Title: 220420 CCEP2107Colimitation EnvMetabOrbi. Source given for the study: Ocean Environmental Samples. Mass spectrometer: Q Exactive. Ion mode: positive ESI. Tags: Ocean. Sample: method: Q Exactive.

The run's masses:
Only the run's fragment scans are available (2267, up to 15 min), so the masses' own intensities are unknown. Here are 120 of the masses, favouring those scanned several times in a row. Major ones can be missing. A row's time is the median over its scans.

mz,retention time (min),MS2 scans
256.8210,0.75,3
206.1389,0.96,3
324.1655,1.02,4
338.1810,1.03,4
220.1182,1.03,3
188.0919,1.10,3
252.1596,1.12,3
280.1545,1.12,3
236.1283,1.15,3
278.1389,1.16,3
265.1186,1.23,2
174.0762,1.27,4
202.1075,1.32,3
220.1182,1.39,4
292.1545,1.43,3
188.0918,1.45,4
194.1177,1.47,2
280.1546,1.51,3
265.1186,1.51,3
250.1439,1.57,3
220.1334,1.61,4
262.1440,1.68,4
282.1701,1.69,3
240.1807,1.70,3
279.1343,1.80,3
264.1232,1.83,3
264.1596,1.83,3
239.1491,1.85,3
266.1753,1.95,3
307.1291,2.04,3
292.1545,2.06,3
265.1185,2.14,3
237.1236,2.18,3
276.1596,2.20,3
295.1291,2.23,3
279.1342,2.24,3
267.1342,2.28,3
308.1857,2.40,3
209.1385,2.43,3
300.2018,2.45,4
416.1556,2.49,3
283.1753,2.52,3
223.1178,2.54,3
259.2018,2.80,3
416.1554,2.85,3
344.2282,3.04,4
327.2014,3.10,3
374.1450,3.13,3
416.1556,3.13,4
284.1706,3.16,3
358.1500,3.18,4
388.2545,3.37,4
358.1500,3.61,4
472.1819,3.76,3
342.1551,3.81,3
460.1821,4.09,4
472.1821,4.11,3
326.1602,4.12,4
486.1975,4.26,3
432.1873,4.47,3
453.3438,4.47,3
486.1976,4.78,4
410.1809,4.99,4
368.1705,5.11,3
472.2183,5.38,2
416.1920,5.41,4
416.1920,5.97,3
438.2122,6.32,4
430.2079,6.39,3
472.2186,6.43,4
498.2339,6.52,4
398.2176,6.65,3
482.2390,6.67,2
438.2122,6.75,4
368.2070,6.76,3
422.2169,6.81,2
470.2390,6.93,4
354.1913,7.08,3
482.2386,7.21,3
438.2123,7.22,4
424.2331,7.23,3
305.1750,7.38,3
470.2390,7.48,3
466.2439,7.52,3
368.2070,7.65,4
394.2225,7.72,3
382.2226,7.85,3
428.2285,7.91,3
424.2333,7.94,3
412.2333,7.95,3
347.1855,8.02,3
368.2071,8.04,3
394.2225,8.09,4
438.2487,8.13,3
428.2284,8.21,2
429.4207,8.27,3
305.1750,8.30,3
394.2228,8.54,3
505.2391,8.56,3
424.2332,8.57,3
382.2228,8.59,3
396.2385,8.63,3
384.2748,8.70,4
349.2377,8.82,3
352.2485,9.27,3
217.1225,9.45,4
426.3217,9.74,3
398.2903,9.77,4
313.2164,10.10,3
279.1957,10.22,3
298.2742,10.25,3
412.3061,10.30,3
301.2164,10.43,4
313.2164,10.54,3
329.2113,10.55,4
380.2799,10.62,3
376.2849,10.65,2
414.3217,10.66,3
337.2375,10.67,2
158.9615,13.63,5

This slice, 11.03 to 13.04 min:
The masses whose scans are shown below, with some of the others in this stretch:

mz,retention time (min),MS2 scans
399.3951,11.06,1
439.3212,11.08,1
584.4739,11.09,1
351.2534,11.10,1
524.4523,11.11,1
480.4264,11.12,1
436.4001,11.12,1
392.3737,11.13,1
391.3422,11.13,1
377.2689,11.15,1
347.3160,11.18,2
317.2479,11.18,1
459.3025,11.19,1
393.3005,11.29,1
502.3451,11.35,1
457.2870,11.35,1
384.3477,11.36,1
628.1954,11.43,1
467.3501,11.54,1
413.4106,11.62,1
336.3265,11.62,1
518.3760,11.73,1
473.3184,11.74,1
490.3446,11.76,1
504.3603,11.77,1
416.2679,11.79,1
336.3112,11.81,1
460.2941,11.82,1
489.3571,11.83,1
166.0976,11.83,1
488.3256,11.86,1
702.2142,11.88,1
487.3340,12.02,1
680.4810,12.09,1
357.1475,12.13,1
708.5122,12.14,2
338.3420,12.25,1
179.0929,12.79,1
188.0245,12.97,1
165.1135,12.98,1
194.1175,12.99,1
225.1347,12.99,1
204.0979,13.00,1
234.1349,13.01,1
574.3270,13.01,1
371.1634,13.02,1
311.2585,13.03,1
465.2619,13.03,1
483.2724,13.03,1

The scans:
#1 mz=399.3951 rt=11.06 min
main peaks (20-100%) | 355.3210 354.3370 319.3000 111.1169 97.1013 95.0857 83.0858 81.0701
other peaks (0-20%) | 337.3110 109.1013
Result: Neutral losses: C2H7N to 354.3370. Small ions: 111.1169 C8H15+, 109.1013 C8H13+, 97.1013 C7H13+, 95.0857 C7H11+, 83.0858 C6H11+, 81.0701 C6H9+. No formula scored well. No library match.

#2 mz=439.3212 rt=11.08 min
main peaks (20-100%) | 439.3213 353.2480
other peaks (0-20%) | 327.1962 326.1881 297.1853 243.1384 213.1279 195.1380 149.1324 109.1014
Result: Ion formula C29H43O3+; adduct and structure open. Estimated probability 0.97.
Peak formulas, by exact mass:
  109.1014 C8H13+
  149.1324 C11H17+
  195.1380 C12H19O2+
  297.1853 C20H25O2+
  327.1962 C21H27O3+
  353.2480 C24H33O2+
  439.3213 precursor

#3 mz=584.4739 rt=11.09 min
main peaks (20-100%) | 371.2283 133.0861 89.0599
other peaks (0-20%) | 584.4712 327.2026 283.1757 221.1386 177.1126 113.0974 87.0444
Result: Tentatively CCCCCCCCCCCCCCOCCOCCOCCOCCOCCOCCOCCOCCO or a related isomer (C30H62O9, [M+NH4]+). Estimated probability 0.60. Likely class: Organooxygen compounds.
Peak formulas, by exact mass:
  89.0599 C4H9O2+
  133.0861 C6H13O3+
  177.1126 C8H17O4+
  283.1757 C12H27O7+
  371.2283 C16H35O9+
  584.4712 precursor

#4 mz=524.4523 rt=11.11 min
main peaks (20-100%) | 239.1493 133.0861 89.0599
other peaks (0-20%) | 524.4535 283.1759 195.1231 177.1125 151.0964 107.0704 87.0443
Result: C28H62NO7+; most likely C28H58O7 as [M+NH4]+. No structure assigned. Estimated probability 0.78.
Ranked candidates for C28H58O7 [M+NH4]+:
  24% CCCCCCCCCCCCCCCCOCCOCCOCCOCCOCCOCCO
  3% CCCCCCCCCCCCCCCCC(O)COCCOCCOCCOCCOCCO (in silico)
  73% none of these
Peak formulas, by exact mass:
  151.0964 C6H15O4+
  195.1231 C8H19O5+
  239.1493 C10H23O6+
  283.1759 C12H27O7+
  524.4535 precursor

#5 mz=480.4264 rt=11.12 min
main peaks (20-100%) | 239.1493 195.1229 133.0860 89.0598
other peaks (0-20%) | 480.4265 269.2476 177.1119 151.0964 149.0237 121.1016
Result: Tentative composition C26H58NO6+. Estimated probability 0.50.
Ranked candidates for C26H54O6 [M+NH4]+:
  10% 2-[2-[2-[2-(2-hexadecoxyethoxy)ethoxy]ethoxy]ethoxy]ethanol, CCCCCCCCCCCCCCCCOCCOCCOCCOCCOCCO
  90% none of these
Peak formulas, by exact mass:
  121.1016 C9H13+
  151.0964 C6H15O4+
  195.1229 C8H19O5+
  239.1493 C10H23O6+
  480.4265 precursor

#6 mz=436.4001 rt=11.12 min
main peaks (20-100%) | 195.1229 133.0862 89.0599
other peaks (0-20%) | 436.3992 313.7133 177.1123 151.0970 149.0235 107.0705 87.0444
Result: Tentatively 2-[2-[2-(2-hexadecoxyethoxy)ethoxy]ethoxy]ethanol, CCCCCCCCCCCCCCCCOCCOCCOCCOCCO or a related isomer (C24H50O5, [M+NH4]+). Estimated probability 0.52.
Peak formulas, by exact mass:
  151.0970 C6H15O4+
  195.1229 C8H19O5+
  436.3992 precursor

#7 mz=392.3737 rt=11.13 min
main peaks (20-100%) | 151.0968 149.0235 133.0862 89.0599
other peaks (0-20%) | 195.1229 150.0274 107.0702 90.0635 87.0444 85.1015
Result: Likely 2-[2-(2-hexadecoxyethoxy)ethoxy]ethanol, CCCCCCCCCCCCCCCCOCCOCCOCCO or a close isomer (C22H46O4, [M+NH4]+). Estimated probability 0.72.
Peak formulas, by exact mass:
  87.0444 C4H7O2+
  107.0702 C4H11O3+
  151.0968 C6H15O4+

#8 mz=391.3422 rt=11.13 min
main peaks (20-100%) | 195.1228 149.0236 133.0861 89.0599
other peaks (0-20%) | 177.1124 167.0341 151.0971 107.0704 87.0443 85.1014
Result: Ion formula C22H47O5+; adduct and structure open. Estimated probability 1.00.
Peak formulas, by exact mass:
  151.0971 C6H15O4+
  195.1228 C8H19O5+

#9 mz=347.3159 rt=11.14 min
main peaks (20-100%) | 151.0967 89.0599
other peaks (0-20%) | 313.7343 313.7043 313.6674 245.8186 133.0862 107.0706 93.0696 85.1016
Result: Likely 2-[2-(2-tetradecoxyethoxy)ethoxy]ethanol, CCCCCCCCCCCCCCOCCOCCOCCO or a close isomer (C20H42O4, [M+H]+). Estimated probability 0.73.
Peak formulas, by exact mass:
  107.0706 C4H11O3+
  151.0967 C6H15O4+

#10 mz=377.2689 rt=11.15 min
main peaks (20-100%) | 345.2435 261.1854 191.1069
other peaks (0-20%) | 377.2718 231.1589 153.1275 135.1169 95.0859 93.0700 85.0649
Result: C23H37O4+; most likely C23H36O4 as [M+H]+. No structure assigned. Estimated probability 0.90.
Peak formulas, by exact mass:
  85.0649 C5H9O+
  93.0700 C7H9+
  95.0859 C7H11+
  135.1169 C10H15+
  153.1275 C10H17O+
  191.1069 C12H15O2+
  231.1589 C12H23O4+
  261.1854 C17H25O2+
  345.2435 C22H33O3+
  377.2718 precursor

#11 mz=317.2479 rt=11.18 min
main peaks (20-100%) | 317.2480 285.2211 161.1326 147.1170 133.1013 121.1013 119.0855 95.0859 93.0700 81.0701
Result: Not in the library, but it fragments like FA 20:5 ethyl ester offset by -14.0157 = -CH2. Likely C21H32O2, observed as [M+H]+. Suggests one CH2 fewer (demethylated form or lower homolog). Treat the relationship as a lead only.
Peak formulas, by exact mass:
  81.0701 C6H9+
  93.0700 C7H9+
  95.0859 C7H11+
  119.0855 C9H11+
  121.1013 C9H13+
  133.1013 C10H13+
  147.1170 C11H15+
  161.1326 C12H17+
  285.2211 C20H29O+
  317.2480 precursor

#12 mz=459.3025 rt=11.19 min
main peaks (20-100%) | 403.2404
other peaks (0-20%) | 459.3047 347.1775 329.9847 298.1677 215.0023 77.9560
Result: Tentative composition C28H44O3P+. Estimated probability 0.59.
Ranked candidates for C28H43O3P [M+H]+:
  22% CCC(C)c1ccc(OP(=O)(CC(C)CC(C)(C)C)Oc2ccc(C(C)CC)cc2)cc1
  10% CCC(C)c1cccc(OP(=O)(CC(C)CC(C)(C)C)Oc2ccccc2C(C)CC)c1
  68% none of these
Peak formulas, by exact mass:
  347.1775 C20H28O3P+
  403.2404 C24H36O3P+
  459.3047 precursor

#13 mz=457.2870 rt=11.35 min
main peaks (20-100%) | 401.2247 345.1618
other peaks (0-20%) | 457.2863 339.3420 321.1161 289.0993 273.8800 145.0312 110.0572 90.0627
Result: C28H42O3P+; most likely C28H41O3P as [M+H]+. No structure assigned. Estimated probability 0.71.
Ranked candidates for C28H41O3P [M+H]+:
  27% CC(C)(C)c1cc(C(C)(C)C)c2op(O)oc3c(C(C)(C)C)cc(C(C)(C)C)cc3c2c1
  73% none of these
Peak formulas, by exact mass:
  289.0993 C16H18O3P+
  345.1618 C20H26O3P+
  401.2247 C24H34O3P+
  457.2863 precursor

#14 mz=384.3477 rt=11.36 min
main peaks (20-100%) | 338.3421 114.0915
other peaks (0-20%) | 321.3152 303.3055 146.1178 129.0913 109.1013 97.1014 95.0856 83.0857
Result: C23H46NO3+; most likely C23H45NO3 as [M+H]+. No structure assigned. Estimated probability 0.98.
Peak formulas, by exact mass:
  83.0857 C6H11+
  95.0856 C7H11+
  97.1014 C7H13+
  109.1013 C8H13+
  114.0915 C6H12NO+
  129.0913 C7H13O2+
  146.1178 C7H16NO2+
  303.3055 C22H39+
  321.3152 C22H41O+
  338.3421 C22H44NO+

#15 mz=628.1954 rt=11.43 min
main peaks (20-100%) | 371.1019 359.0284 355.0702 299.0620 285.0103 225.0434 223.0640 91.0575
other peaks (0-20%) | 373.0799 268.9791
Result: Likely siloxane background ion. Estimated probability 0.95.

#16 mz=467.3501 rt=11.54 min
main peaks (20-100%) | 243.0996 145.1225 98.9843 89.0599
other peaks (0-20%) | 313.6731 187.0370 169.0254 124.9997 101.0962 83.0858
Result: Tentative composition C24H52O6P+. Estimated probability 0.84.
Peak formulas, by exact mass:
  98.9843 H4O4P+
  101.0962 C6H13O+
  124.9997 C2H6O4P+
  145.1225 C8H17O2+
  187.0370 C4H12O6P+
  243.0996 C8H20O6P+

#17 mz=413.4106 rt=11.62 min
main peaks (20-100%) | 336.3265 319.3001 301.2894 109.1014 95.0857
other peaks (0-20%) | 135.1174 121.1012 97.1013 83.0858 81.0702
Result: Small ions: 135.1174 C10H15+, 121.1012 C9H13+, 109.1014 C8H13+, 97.1013 C7H13+, 95.0857 C7H11+, 83.0858 C6H11+, 81.0702 C6H9+. Candidate ion formulas, none certain: C25H53N2O2+ 0.28. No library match.

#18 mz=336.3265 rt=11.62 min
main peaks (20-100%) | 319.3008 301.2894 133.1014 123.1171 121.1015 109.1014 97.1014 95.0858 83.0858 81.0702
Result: Ion formula C22H42NO+; adduct and structure open. Estimated probability 0.99.
Peak formulas, by exact mass:
  81.0702 C6H9+
  83.0858 C6H11+
  95.0858 C7H11+
  97.1014 C7H13+
  109.1014 C8H13+
  121.1015 C9H13+
  123.1171 C9H15+
  133.1014 C10H13+
  301.2894 C22H37+
  319.3008 C22H39O+

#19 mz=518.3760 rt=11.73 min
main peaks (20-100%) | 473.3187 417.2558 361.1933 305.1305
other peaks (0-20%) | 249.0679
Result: Neutral losses: C2H7N to 473.3187. Candidate ion formulas, none certain: C31H53NO3P+ 0.30. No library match.

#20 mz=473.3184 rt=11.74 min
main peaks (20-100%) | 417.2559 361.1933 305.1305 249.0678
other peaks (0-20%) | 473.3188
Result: C29H46O3P+; most likely C29H45O3P as [M+H]+. No structure assigned. Estimated probability 0.93. Likely class: Benzene and substituted derivatives.
Ranked candidates for C29H45O3P [M+H]+:
  25% CC(C)(C)c1ccc(OP(C)(=O)Oc2ccc(C(C)(C)C)cc2C(C)(C)C)c(C(C)(C)C)c1
  14% bis(2,4-ditert-butylphenyl) methyl phosphite, COP(Oc1ccc(C(C)(C)C)cc1C(C)(C)C)Oc1ccc(C(C)(C)C)cc1C(C)(C)C
  11% Cc1cc(C(C)(C)C)c(OP(O)Oc2ccc(C(C)(C)C)cc2C(C)(C)C)c(C(C)(C)C)c1
  50% none of these
Peak formulas, by exact mass:
  249.0678 C13H14O3P+
  305.1305 C17H22O3P+
  361.1933 C21H30O3P+
  417.2559 C25H38O3P+
  473.3188 precursor

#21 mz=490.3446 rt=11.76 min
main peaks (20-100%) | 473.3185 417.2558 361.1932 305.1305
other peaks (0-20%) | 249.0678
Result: Comes out with scan 20, and the two masses fit one molecule, C29H45O3P, as [M+H]+ there and [M+NH4]+ here. So this ion is probably C29H49NO3P+.
Peak formulas, by exact mass:
  249.0678 C13H14O3P+
  305.1305 C17H22O3P+
  361.1932 C21H30O3P+
  417.2558 C25H38O3P+
  473.3185 C29H46O3P+

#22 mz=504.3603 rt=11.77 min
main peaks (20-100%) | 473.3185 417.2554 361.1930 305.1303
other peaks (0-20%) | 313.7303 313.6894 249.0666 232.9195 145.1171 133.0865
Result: Tentative composition C30H51NO3P+. This ion alone may not settle the call. Estimated probability 0.61.
Peak formulas, by exact mass:
  305.1303 C17H22O3P+
  361.1930 C21H30O3P+
  417.2554 C25H38O3P+
  473.3185 C29H46O3P+

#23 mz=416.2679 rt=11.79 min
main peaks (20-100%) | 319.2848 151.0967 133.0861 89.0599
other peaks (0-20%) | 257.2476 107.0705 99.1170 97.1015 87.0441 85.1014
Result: Likely 2-[2-(2-dodecoxyethoxy)ethoxy]ethyl hydrogen sulfate, CCCCCCCCCCCCOCCOCCOCCOS(=O)(=O)O or a close isomer (C18H38O7S, [M+NH4]+). Estimated probability 0.70. Likely class: Organic sulfuric acids and derivatives.
Peak formulas, by exact mass:
  85.1014 C6H13+
  89.0599 C4H9O2+
  107.0705 C4H11O3+
  133.0861 C6H13O3+
  151.0967 C6H15O4+
  319.2848 C18H39O4+

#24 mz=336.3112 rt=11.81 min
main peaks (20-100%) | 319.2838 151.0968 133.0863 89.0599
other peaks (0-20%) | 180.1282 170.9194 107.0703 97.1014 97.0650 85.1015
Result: Likely Triethylene Glycol Monododecyl Ether, CCCCCCCCCCCCOCCOCCOCCO or a close isomer (C18H38O4, [M+NH4]+). Estimated probability 0.72.
Peak formulas, by exact mass:
  85.1015 C6H13+
  97.1014 C7H13+
  107.0703 C4H11O3+
  151.0968 C6H15O4+
  319.2838 C18H39O4+

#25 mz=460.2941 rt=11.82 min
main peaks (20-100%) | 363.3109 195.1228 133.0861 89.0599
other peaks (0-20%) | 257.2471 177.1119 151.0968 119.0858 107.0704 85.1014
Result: Likely CCCCCCCCCCCCOCCOCCOCCOCCOS(=O)(=O)O or a close isomer (C20H42O8S, [M+NH4]+). Estimated probability 0.75. Likely class: Organic sulfuric acids and derivatives.
Peak formulas, by exact mass:
  85.1014 C6H13+
  89.0599 C4H9O2+
  107.0704 C4H11O3+
  119.0858 C9H11+
  133.0861 C6H13O3+
  177.1119 C8H17O4+
  195.1228 C8H19O5+
  257.2471 C16H33O2+
  363.3109 C20H43O5+

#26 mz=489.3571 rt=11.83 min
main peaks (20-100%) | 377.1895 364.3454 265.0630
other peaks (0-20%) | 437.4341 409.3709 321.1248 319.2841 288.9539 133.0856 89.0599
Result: Small ions: 133.0856 C6H13O3+, 89.0599 C4H9O2+. No formula scored well. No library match.

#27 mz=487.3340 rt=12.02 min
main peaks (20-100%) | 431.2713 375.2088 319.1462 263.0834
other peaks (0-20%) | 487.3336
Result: C30H48O3P+; most likely C30H47O3P as [M+H]+. No structure assigned. Estimated probability 0.98.
Ranked candidates for C30H47O3P [M+H]+:
  8% CCP(=O)(Oc1ccc(C(C)(C)C)cc1C(C)(C)C)Oc1ccc(C(C)(C)C)cc1C(C)(C)C (in silico)
  6% bis(2,4-ditert-butyl-6-methylphenyl) hydrogen phosphite, Cc1cc(C(C)(C)C)cc(C(C)(C)C)c1OP(O)Oc1c(C)cc(C(C)(C)C)cc1C(C)(C)C
  4% bis(2,4-ditert-butylphenyl) ethyl phosphite, CCOP(Oc1ccc(C(C)(C)C)cc1C(C)(C)C)Oc1ccc(C(C)(C)C)cc1C(C)(C)C
  4% bis(2,6-ditert-butyl-4-methylphenyl) hydrogen phosphite, Cc1cc(C(C)(C)C)c(OP(O)Oc2c(C(C)(C)C)cc(C)cc2C(C)(C)C)c(C(C)(C)C)c1
  78% none of these
Peak formulas, by exact mass:
  263.0834 C14H16O3P+
  319.1462 C18H24O3P+
  375.2088 C22H32O3P+
  431.2713 C26H40O3P+
  487.3336 precursor

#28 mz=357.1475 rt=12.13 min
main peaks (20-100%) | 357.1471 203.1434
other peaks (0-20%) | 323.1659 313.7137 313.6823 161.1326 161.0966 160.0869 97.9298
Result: Small ions: 161.1326 C12H17+, 160.0869 C9H10N3+. Candidate ion formulas, none certain: C19H22ClN4O+ 0.44. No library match.

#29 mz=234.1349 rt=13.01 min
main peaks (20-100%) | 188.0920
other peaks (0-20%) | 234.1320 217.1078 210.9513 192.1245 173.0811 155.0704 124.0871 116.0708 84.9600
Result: Tentative composition C11H16N5O+. The call may need more than this one scan.

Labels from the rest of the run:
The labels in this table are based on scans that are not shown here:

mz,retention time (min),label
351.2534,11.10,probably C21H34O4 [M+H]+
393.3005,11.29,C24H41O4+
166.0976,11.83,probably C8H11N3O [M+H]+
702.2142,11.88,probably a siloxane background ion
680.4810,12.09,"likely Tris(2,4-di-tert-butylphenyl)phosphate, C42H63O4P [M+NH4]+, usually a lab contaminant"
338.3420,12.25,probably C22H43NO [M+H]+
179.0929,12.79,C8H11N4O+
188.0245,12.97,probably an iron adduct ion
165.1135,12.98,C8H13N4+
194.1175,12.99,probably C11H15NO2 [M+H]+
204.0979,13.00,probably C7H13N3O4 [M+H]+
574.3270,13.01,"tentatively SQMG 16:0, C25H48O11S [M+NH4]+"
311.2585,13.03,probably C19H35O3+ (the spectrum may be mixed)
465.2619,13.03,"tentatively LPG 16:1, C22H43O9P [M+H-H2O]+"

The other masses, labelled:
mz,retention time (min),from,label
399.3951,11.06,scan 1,unlabelled
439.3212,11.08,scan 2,C29H43O3+
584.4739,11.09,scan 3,"tentatively CCCCCCCCCCCCCCOCCOCCOCCOCCOCCOCCOCCOCCO or an isomer, C30H62O9 [M+NH4]+, usually a lab contaminant"
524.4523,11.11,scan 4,probably C28H58O7 [M+NH4]+
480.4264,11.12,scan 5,tentatively C26H58NO6+
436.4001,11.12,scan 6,"tentatively 2-[2-[2-(2-hexadecoxyethoxy)ethoxy]ethoxy]ethanol or an isomer, C24H50O5 [M+NH4]+, usually a lab contaminant"
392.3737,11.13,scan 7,"likely 2-[2-(2-hexadecoxyethoxy)ethoxy]ethanol or an isomer, C22H46O4 [M+NH4]+, usually a lab contaminant"
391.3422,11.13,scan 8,C22H47O5+
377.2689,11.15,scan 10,probably C23H36O4 [M+H]+
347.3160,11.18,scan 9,"likely 2-[2-(2-tetradecoxyethoxy)ethoxy]ethanol or an isomer, C20H42O4 [M+H]+, usually a lab contaminant"
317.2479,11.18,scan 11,probably C21H32O2 [M+H]+
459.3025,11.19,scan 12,tentatively C28H44O3P+
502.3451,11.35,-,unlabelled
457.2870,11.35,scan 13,probably C28H41O3P [M+H]+
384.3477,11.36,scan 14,probably C23H45NO3 [M+H]+
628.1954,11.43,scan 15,probably a siloxane background ion
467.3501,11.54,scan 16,tentatively C24H52O6P+
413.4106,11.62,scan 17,unlabelled
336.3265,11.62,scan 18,C22H42NO+
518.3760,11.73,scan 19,unlabelled
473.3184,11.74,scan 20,probably C29H45O3P [M+H]+
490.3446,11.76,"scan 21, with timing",probably [M+NH4]+ of the molecule that gives 473.3184 (C29H45O3P)
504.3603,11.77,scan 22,tentatively C30H51NO3P+
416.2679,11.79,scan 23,"likely 2-[2-(2-dodecoxyethoxy)ethoxy]ethyl hydrogen sulfate or an isomer, C18H38O7S [M+NH4]+, usually a lab contaminant"
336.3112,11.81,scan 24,"likely Triethylene Glycol Monododecyl Ether or an isomer, C18H38O4 [M+NH4]+, usually a lab contaminant"
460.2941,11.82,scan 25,"likely CCCCCCCCCCCCOCCOCCOCCOCCOS(=O)(=O)O or an isomer, C20H42O8S [M+NH4]+, usually a lab contaminant"
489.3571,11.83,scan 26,unlabelled
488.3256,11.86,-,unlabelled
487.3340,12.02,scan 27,probably C30H47O3P [M+H]+
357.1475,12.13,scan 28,unlabelled
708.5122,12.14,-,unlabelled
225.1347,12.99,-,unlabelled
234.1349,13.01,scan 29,tentatively C11H16N5O+
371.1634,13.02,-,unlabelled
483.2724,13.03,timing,probably [M+H]+ of the molecule that gives 465.2619 (tentatively LPG 16:1)

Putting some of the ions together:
- At 11.74 min, 2 masses probably come from one molecule, C29H45O3P: 473.3184 [M+H]+ and 490.3446 [M+NH4]+.
- At 13.03 min, 2 masses probably come from one molecule, tentatively LPG 16:1 (C22H43O9P): 465.2619 [M+H-H2O]+ and 483.2724 [M+H]+.